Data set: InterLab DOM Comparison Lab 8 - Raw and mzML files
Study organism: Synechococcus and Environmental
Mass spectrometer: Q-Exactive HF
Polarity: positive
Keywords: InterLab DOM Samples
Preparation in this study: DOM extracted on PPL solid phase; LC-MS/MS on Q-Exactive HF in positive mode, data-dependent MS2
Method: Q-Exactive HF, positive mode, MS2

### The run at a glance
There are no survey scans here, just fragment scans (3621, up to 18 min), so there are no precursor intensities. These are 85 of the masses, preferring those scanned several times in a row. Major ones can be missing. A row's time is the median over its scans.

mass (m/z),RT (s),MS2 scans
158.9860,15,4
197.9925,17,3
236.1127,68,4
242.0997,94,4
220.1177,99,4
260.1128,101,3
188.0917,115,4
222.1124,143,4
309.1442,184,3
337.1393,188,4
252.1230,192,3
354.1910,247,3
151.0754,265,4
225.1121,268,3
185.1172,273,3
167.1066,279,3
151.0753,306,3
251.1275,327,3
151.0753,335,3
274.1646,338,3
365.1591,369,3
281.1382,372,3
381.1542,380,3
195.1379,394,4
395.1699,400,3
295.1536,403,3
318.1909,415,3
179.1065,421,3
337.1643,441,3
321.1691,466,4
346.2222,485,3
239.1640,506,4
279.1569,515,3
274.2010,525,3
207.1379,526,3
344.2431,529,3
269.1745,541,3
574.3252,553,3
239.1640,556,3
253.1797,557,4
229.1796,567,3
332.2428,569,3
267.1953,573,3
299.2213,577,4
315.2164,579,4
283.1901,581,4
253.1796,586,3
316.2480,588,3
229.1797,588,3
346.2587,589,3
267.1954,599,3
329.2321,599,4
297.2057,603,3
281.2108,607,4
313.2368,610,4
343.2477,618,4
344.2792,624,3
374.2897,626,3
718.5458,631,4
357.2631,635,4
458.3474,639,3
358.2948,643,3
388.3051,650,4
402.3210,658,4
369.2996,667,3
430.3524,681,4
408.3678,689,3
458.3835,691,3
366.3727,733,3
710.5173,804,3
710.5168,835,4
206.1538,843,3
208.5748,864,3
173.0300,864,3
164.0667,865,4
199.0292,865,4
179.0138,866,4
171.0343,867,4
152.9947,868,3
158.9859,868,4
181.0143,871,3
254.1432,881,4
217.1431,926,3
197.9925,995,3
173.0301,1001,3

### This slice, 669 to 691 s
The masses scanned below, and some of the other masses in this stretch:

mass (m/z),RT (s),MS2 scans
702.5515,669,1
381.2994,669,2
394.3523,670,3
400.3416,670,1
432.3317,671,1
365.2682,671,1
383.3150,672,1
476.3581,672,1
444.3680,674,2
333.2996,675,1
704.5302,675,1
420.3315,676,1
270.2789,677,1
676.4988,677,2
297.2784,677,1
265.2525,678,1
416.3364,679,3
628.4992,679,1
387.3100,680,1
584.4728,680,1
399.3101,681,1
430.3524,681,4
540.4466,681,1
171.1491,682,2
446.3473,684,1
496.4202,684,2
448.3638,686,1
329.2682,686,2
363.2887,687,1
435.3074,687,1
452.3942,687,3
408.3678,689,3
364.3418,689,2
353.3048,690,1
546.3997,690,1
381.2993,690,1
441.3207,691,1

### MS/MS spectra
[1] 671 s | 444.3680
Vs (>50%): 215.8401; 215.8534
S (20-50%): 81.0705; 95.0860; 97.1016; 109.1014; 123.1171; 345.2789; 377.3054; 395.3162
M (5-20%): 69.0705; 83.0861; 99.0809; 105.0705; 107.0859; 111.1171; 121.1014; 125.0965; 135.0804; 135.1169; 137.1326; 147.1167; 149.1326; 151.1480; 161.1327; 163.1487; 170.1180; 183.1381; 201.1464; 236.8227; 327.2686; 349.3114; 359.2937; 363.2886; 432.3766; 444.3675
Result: C25H50NO5+; most likely C25H46O5 as [M+NH4]+. No structure assigned. A better scan would help confirm this. Estimated probability 0.84.
Fragment ions: 69.0705 = C5H9+; 81.0705 = C6H9+; 83.0861 = C6H11+; 95.0860 = C7H11+; 97.1016 = C7H13+; 99.0809 = C6H11O+; 105.0705 = C8H9+; 107.0859 = C8H11+; 109.1014 = C8H13+; 111.1171 = C8H15+; 121.1014 = C9H13+; 123.1171 = C9H15+; 125.0965 = C8H13O+; 135.0804 = C9H11O+; 135.1169 = C10H15+; 137.1326 = C10H17+; 147.1167 = C11H15+; 149.1326 = C11H17+; 151.1480 = C11H19+; 161.1327 = C12H17+; 163.1487 = C12H19+; 170.1180 = C9H16NO2+; 183.1381 = C11H19O2+; 327.2686 = C23H35O+; 345.2789 = C23H37O2+; 349.3114 = C23H41O2+; 377.3054 = C24H41O3+; 395.3162 = C24H43O4+; 444.3675 = C25H50NO5+ (precursor)

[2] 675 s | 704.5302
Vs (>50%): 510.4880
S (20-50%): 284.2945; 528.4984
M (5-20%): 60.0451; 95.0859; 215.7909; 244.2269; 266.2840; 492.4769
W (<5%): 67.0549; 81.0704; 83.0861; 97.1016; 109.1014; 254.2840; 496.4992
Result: [M+H]+ of C38H73NO10; a weak lead is Alpha-Galactouronosylceramide II, CCCCCCCCCCCCCCCC(O)C(COC1OC(C(=O)O)C(O)C(O)C1O)NC(=O)C(O)CCCCCCCCCCCC or something close to it. Estimated probability 0.69. Class: Sphingolipids.
Fragment ions: 60.0451 = C2H6NO+; 81.0704 = C6H9+; 95.0859 = C7H11+; 244.2269 = C14H30NO2+; 266.2840 = C18H36N+; 284.2945 = C18H38NO+; 510.4880 = C32H64NO3+ (loss of C6H10O7); 528.4984 = C32H66NO4+ (loss of C6H8O6)

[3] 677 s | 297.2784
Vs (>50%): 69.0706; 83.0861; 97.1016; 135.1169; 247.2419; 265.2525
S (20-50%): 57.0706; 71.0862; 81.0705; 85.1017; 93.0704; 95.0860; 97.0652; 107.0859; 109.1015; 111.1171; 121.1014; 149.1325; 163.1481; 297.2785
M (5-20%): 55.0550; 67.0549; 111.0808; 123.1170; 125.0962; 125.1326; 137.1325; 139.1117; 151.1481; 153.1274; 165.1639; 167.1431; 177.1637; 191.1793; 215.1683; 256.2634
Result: C19H37O2+; most likely C19H36O2 as [M+H]+. No structure assigned. Estimated probability 0.83. Class: Fatty Acyls.
Fragment ions: 55.0550 = C4H7+; 57.0706 = C4H9+; 67.0549 = C5H7+; 69.0706 = C5H9+; 71.0862 = C5H11+; 81.0705 = C6H9+; 83.0861 = C6H11+; 85.1017 = C6H13+; 93.0704 = C7H9+; 95.0860 = C7H11+; 97.0652 = C6H9O+; 97.1016 = C7H13+; 107.0859 = C8H11+; 109.1015 = C8H13+ (loss of C11H24O2); 111.0808 = C7H11O+ (loss of C12H26O); 111.1171 = C8H15+ (loss of C11H22O2); 121.1014 = C9H13+; 123.1170 = C9H15+ (loss of C10H22O2); 125.0962 = C8H13O+ (loss of C11H24O); 125.1326 = C9H17+ (loss of C10H20O2); 135.1169 = C10H15+; 137.1325 = C10H17+ (loss of C9H20O2); 139.1117 = C9H15O+ (loss of C10H22O); 149.1325 = C11H17+; 151.1481 = C11H19+ (loss of C8H18O2); 153.1274 = C10H17O+ (loss of C9H20O); 163.1481 = C12H19+; 165.1639 = C12H21+ (loss of C7H16O2); 167.1431 = C11H19O+ (loss of C8H18O); 247.2419 = C18H31+; 265.2525 = C18H33O+ (loss of CH4O); 297.2785 = C19H37O2+ (precursor)

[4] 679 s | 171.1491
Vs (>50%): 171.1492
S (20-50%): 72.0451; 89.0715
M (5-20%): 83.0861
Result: C9H19N2O+; most likely C9H18N2O as [M+H]+. No structure assigned. Estimated probability 0.90.
Fragment ions: 72.0451 = C3H6NO+ (loss of C6H13N); 83.0861 = C6H11+ (loss of C3H8N2O); 89.0715 = C3H9N2O+ (loss of C6H10); 171.1492 = C9H19N2O+ (precursor)
Candidates for C9H18N2O [M+H]+, with the chance of each: 3-Cyclohexyl-1,1-dimethylurea, CN(C)C(=O)NC1CCCCC1 (0.28); other (0.72)

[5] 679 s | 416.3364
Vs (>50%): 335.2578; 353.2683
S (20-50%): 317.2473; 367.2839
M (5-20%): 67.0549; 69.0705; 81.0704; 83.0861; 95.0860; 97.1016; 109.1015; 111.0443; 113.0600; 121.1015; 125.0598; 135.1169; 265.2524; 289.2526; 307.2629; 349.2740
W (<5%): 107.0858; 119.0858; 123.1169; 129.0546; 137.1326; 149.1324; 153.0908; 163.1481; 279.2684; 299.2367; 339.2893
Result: C23H46NO5+; most likely C23H42O5 as [M+NH4]+. No structure assigned. Estimated probability 0.98.
Fragment ions: 67.0549 = C5H7+; 69.0705 = C5H9+; 81.0704 = C6H9+; 83.0861 = C6H11+; 95.0860 = C7H11+; 97.1016 = C7H13+; 107.0858 = C8H11+; 109.1015 = C8H13+; 111.0443 = C6H7O2+; 113.0600 = C6H9O2+; 119.0858 = C9H11+; 121.1015 = C9H13+; 123.1169 = C9H15+; 125.0598 = C7H9O2+; 135.1169 = C10H15+; 137.1326 = C10H17+; 149.1324 = C11H17+; 265.2524 = C18H33O+ (loss of C5H13NO4); 279.2684 = C19H35O+ (loss of C4H11NO4); 289.2526 = C20H33O+; 299.2367 = C21H31O+; 307.2629 = C20H35O2+; 317.2473 = C21H33O2+; 335.2578 = C21H35O3+; 339.2893 = C21H39O3+ (loss of C2H7NO2); 349.2740 = C22H37O3+; 353.2683 = C21H37O4+; 367.2839 = C22H39O4+

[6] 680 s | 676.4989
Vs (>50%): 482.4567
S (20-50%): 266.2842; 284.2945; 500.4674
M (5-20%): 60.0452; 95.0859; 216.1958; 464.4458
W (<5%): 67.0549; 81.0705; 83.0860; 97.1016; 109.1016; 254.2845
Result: C36H70NO10+; most likely C36H69NO10 as [M+H]+. No structure assigned. Estimated probability 0.96.
Fragment ions: 60.0452 = C2H6NO+; 81.0705 = C6H9+; 95.0859 = C7H11+; 216.1958 = C12H26NO2+; 266.2842 = C18H36N+; 284.2945 = C18H38NO+; 464.4458 = C30H58NO2+; 482.4567 = C30H60NO3+ (loss of C6H10O7); 500.4674 = C30H62NO4+ (loss of C6H8O6)
Candidates for C36H69NO10 [M+H]+, with the chance of each: CCCCCCCCCCCCCCCC(O)C(COC1OC(C(=O)O)C(O)C(O)C1O)NC(=O)C(O)CCCCCCCCCC (in silico) (0.19); other (0.81)

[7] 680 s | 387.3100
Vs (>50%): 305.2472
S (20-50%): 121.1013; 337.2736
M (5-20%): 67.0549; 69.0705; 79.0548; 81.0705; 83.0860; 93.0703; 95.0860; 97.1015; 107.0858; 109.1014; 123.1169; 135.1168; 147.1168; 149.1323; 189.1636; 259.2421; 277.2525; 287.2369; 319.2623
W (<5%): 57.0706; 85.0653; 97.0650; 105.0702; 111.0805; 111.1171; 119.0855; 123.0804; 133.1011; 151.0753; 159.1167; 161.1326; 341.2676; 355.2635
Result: C22H43O5+; most likely C22H42O5 as [M+H]+. No structure assigned. Estimated probability 0.98. Class: Fatty Acyls.
Fragment ions: 67.0549 = C5H7+; 69.0705 = C5H9+; 79.0548 = C6H7+; 81.0705 = C6H9+; 83.0860 = C6H11+; 85.0653 = C5H9O+; 93.0703 = C7H9+; 95.0860 = C7H11+; 97.0650 = C6H9O+; 97.1015 = C7H13+; 105.0702 = C8H9+; 107.0858 = C8H11+; 109.1014 = C8H13+; 111.1171 = C8H15+; 119.0855 = C9H11+; 121.1013 = C9H13+; 123.1169 = C9H15+; 135.1168 = C10H15+; 147.1168 = C11H15+; 149.1323 = C11H17+; 151.0753 = C9H11O2+; 159.1167 = C12H15+; 189.1636 = C14H21+; 259.2421 = C19H31+; 277.2525 = C19H33O+; 287.2369 = C20H31O+; 337.2736 = C21H37O3+

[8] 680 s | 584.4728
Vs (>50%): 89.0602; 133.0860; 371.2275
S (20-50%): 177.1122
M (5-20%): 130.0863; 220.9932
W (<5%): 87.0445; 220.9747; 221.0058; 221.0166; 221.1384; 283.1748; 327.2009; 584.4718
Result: [M+NH4]+ of C30H62O9; a weak lead is CCCCCCCCCCCCCCOCCOCCOCCOCCOCCOCCOCCOCCO or something close to it. Estimated probability 0.58. Class: Organooxygen compounds.
Fragment ions: 89.0602 = C4H9O2+; 133.0860 = C6H13O3+; 177.1122 = C8H17O4+; 221.1384 = C10H21O5+; 283.1748 = C12H27O7+; 371.2275 = C16H35O9+; 584.4718 = C30H66NO9+ (precursor)

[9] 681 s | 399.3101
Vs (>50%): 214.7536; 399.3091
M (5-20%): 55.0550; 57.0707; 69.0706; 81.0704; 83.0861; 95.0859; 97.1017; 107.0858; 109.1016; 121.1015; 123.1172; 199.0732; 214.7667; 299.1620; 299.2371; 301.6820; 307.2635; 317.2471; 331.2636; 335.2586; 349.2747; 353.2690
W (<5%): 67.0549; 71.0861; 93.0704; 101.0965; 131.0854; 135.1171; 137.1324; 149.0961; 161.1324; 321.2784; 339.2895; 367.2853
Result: Elutes with scan 5, and together they fit one molecule, C23H42O5, as [M+NH4]+ there and [M+H]+ here. So this ion is probably C23H43O5+.
Fragment ions: 55.0550 = C4H7+; 57.0707 = C4H9+; 67.0549 = C5H7+; 69.0706 = C5H9+; 71.0861 = C5H11+; 81.0704 = C6H9+; 83.0861 = C6H11+; 93.0704 = C7H9+; 95.0859 = C7H11+; 97.1017 = C7H13+; 101.0965 = C6H13O+; 107.0858 = C8H11+; 109.1016 = C8H13+; 121.1015 = C9H13+; 123.1172 = C9H15+; 131.0854 = C10H11+; 135.1171 = C10H15+; 137.1324 = C10H17+; 149.0961 = C10H13O+; 161.1324 = C12H17+; 299.2371 = C21H31O+; 307.2635 = C20H35O2+ (loss of C3H8O3); 331.2636 = C22H35O2+; 335.2586 = C21H35O3+; 339.2895 = C21H39O3+ (loss of C2H4O2); 349.2747 = C22H37O3+; 353.2690 = C21H37O4+ (loss of C2H6O); 367.2853 = C22H39O4+ (loss of CH4O); 399.3091 = C23H43O5+ (precursor)
Candidates for C23H42O5 [M+H]+, with the chance of each: CCCCCCCCCCCCCCCC1(OC)C=CC(CC(=O)OC)OO1 (0.35); other (0.65)

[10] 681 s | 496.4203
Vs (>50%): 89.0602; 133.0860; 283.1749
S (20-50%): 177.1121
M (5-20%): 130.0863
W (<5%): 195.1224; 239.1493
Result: C26H58NO7+; most likely C26H54O7 as [M+NH4]+. No structure assigned. Estimated probability 0.92. Class: Organooxygen compounds.
Fragment ions: 239.1493 = C10H23O6+; 283.1749 = C12H27O7+

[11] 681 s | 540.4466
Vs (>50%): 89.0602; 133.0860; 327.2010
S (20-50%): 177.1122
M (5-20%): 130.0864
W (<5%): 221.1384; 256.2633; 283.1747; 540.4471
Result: [M+NH4]+ of C28H58O8; a weak lead is CCCCCCCCCCCCCCOCCOCCOCCOCCOCCOCCOCCO or something close to it. Estimated probability 0.60. Class: Organooxygen compounds.
Fragment ions: 327.2010 = C14H31O8+; 540.4471 = C28H62NO8+ (precursor)

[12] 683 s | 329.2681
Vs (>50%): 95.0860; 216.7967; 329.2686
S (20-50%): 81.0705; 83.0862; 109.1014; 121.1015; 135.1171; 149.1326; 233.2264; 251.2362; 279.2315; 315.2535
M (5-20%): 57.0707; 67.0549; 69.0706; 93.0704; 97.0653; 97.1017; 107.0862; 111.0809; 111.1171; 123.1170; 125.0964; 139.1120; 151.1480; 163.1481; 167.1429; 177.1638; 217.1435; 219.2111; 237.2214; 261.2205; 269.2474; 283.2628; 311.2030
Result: C19H37O4+; most likely C19H36O4 as [M+H]+. No structure assigned. Estimated probability 0.93. Class: Fatty Acyls.
Fragment ions: 57.0707 = C4H9+; 67.0549 = C5H7+; 69.0706 = C5H9+; 81.0705 = C6H9+; 83.0862 = C6H11+; 93.0704 = C7H9+; 95.0860 = C7H11+; 97.0653 = C6H9O+; 97.1017 = C7H13+; 107.0862 = C8H11+; 109.1014 = C8H13+; 111.0809 = C7H11O+; 111.1171 = C8H15+; 121.1015 = C9H13+; 123.1170 = C9H15+; 125.0964 = C8H13O+; 135.1171 = C10H15+; 139.1120 = C9H15O+ (loss of C10H22O3); 149.1326 = C11H17+; 151.1480 = C11H19+ (loss of C8H18O4); 163.1481 = C12H19+; 167.1429 = C11H19O+ (loss of C8H18O3); 177.1638 = C13H21+; 217.1435 = C11H21O4+ (loss of C8H16); 219.2111 = C16H27+; 233.2264 = C17H29+; 237.2214 = C16H29O+ (loss of C3H8O3); 269.2474 = C17H33O2+ (loss of C2H4O2); 279.2315 = C18H31O2+; 315.2535 = C18H35O4+ (loss of CH2); 329.2686 = C19H37O4+ (precursor)

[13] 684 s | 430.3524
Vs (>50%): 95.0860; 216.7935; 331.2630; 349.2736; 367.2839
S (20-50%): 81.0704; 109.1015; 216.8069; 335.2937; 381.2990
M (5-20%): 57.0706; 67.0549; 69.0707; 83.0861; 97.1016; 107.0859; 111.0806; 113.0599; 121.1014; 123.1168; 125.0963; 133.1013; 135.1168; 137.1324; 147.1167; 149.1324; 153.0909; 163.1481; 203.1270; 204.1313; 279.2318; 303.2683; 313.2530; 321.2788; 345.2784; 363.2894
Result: C24H48NO5+; most likely C24H44O5 as [M+NH4]+. No structure assigned. Estimated probability 0.95.
Fragment ions: 57.0706 = C4H9+; 67.0549 = C5H7+; 69.0707 = C5H9+; 81.0704 = C6H9+; 83.0861 = C6H11+; 95.0860 = C7H11+; 97.1016 = C7H13+; 107.0859 = C8H11+; 109.1015 = C8H13+; 111.0806 = C7H11O+; 113.0599 = C6H9O2+; 121.1014 = C9H13+; 123.1168 = C9H15+; 125.0963 = C8H13O+; 133.1013 = C10H13+; 135.1168 = C10H15+; 137.1324 = C10H17+; 147.1167 = C11H15+; 149.1324 = C11H17+; 153.0909 = C9H13O2+; 163.1481 = C12H19+; 303.2683 = C21H35O+; 313.2530 = C22H33O+; 321.2788 = C21H37O2+; 331.2630 = C22H35O2+; 349.2736 = C22H37O3+; 363.2894 = C23H39O3+; 367.2839 = C22H39O4+
Candidates for C24H44O5 [M+NH4]+, with the chance of each: CCCCCCCCCCCCCCCCC1(OC)C=CC(CC(=O)OC)OO1 (0.17); other (0.83)

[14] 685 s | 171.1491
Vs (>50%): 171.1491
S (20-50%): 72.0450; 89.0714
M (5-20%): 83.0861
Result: C9H19N2O+; most likely C9H18N2O as [M+H]+. No structure assigned. Estimated probability 0.91.
Fragment ions: 72.0450 = C3H6NO+ (loss of C6H13N); 83.0861 = C6H11+ (loss of C3H8N2O); 89.0714 = C3H9N2O+ (loss of C6H10); 171.1491 = C9H19N2O+ (precursor)
Candidates for C9H18N2O [M+H]+, with the chance of each: 3-Cyclohexyl-1,1-dimethylurea, CN(C)C(=O)NC1CCCCC1 (0.28); other (0.72)

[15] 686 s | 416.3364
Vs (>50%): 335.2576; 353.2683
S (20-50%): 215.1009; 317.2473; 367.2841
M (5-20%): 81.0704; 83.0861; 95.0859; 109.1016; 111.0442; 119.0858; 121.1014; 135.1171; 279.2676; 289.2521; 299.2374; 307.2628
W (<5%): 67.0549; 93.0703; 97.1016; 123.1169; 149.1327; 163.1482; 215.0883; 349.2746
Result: C23H46NO5+; most likely C23H42O5 as [M+NH4]+. No structure assigned. Estimated probability 0.98.
Fragment ions: 81.0704 = C6H9+; 83.0861 = C6H11+; 95.0859 = C7H11+; 97.1016 = C7H13+; 109.1016 = C8H13+; 111.0442 = C6H7O2+; 119.0858 = C9H11+; 121.1014 = C9H13+; 123.1169 = C9H15+; 135.1171 = C10H15+; 299.2374 = C21H31O+; 317.2473 = C21H33O2+; 353.2683 = C21H37O4+; 367.2841 = C22H39O4+

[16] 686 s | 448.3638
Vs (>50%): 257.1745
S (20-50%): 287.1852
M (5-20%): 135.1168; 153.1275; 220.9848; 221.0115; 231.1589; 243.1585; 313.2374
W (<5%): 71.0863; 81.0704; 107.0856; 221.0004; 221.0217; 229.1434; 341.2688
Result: Fragments with one fitting formula: 153.1275 C10H17O+, 135.1168 C10H15+. Ranked ion formulas (unconfirmed): C24H50NO6+ 0.18. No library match.

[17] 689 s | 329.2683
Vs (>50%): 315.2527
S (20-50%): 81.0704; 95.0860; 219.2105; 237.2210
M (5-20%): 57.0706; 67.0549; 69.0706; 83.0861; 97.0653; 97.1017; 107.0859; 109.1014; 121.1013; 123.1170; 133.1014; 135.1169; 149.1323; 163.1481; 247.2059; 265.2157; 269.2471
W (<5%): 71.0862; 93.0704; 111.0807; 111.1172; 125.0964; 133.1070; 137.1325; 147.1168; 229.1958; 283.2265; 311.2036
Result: C19H37O4+; most likely C19H36O4 as [M+H]+. No structure assigned. Estimated probability 0.99.
Fragment ions: 57.0706 = C4H9+; 67.0549 = C5H7+; 69.0706 = C5H9+; 71.0862 = C5H11+; 81.0704 = C6H9+; 83.0861 = C6H11+; 95.0860 = C7H11+; 97.0653 = C6H9O+; 97.1017 = C7H13+; 107.0859 = C8H11+; 109.1014 = C8H13+; 111.0807 = C7H11O+; 121.1013 = C9H13+; 123.1170 = C9H15+; 133.1014 = C10H13+; 135.1169 = C10H15+; 149.1323 = C11H17+; 163.1481 = C12H19+; 219.2105 = C16H27+; 237.2210 = C16H29O+ (loss of C3H8O3); 247.2059 = C17H27O+; 315.2527 = C18H35O4+ (loss of CH2)

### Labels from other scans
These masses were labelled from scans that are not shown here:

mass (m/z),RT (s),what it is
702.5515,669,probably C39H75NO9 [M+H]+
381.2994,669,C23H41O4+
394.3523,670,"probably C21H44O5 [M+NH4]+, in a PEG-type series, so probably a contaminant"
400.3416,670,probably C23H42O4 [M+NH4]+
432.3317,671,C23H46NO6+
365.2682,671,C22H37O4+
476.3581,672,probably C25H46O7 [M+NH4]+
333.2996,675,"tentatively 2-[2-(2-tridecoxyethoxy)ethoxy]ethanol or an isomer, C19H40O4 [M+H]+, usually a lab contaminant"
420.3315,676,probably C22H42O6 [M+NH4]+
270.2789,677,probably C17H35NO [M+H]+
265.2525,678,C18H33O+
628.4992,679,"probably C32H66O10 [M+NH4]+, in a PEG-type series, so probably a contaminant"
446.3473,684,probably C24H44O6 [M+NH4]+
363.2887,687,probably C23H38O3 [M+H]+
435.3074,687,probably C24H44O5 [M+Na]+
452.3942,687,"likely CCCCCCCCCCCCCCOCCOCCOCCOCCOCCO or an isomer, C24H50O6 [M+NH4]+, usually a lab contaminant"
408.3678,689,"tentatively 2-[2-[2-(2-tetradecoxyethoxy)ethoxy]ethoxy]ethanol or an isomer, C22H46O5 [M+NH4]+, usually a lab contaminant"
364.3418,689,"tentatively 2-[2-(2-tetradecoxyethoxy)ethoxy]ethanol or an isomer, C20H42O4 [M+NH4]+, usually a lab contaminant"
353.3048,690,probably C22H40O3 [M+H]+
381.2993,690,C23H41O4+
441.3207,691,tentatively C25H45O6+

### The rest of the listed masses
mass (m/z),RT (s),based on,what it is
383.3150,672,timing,probably [M+H]+ of the molecule that gives 400.3416 (C23H42O4)
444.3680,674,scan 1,probably C25H46O5 [M+NH4]+
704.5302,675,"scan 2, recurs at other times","tentatively Alpha-Galactouronosylceramide II or an isomer, C38H73NO10 [M+H]+ (perhaps background, or a peak's tail)"
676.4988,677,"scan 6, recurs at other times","probably C36H69NO10 [M+H]+ (perhaps background, or a peak's tail)"
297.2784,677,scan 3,probably C19H36O2 [M+H]+
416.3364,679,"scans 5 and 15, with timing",probably [M+NH4]+ of the molecule that gives 399.3101 (C23H42O5)
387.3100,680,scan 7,probably C22H42O5 [M+H]+
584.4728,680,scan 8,"tentatively CCCCCCCCCCCCCCOCCOCCOCCOCCOCCOCCOCCOCCO or an isomer, C30H62O9 [M+NH4]+, usually a lab contaminant"
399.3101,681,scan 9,probably C23H42O5 [M+H]+
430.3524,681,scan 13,probably C24H44O5 [M+NH4]+
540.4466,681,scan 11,"tentatively CCCCCCCCCCCCCCOCCOCCOCCOCCOCCOCCOCCO or an isomer, C28H58O8 [M+NH4]+, usually a lab contaminant"
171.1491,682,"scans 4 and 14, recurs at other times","probably C9H18N2O [M+H]+ (perhaps background, or a peak's tail)"
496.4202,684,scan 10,"probably C26H54O7 [M+NH4]+, in a PEG-type series, so probably a contaminant"
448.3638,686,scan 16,not assigned
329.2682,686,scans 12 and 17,probably C19H36O4 [M+H]+
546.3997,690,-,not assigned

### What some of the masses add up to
- At 670 s, 2 masses probably come from one molecule, C23H42O4: 400.3416 [M+NH4]+ and 383.3150 [M+H]+.
- At 681 s, 2 masses probably come from one molecule, C23H42O5: 399.3101 [M+H]+ and 416.3364 [M+NH4]+.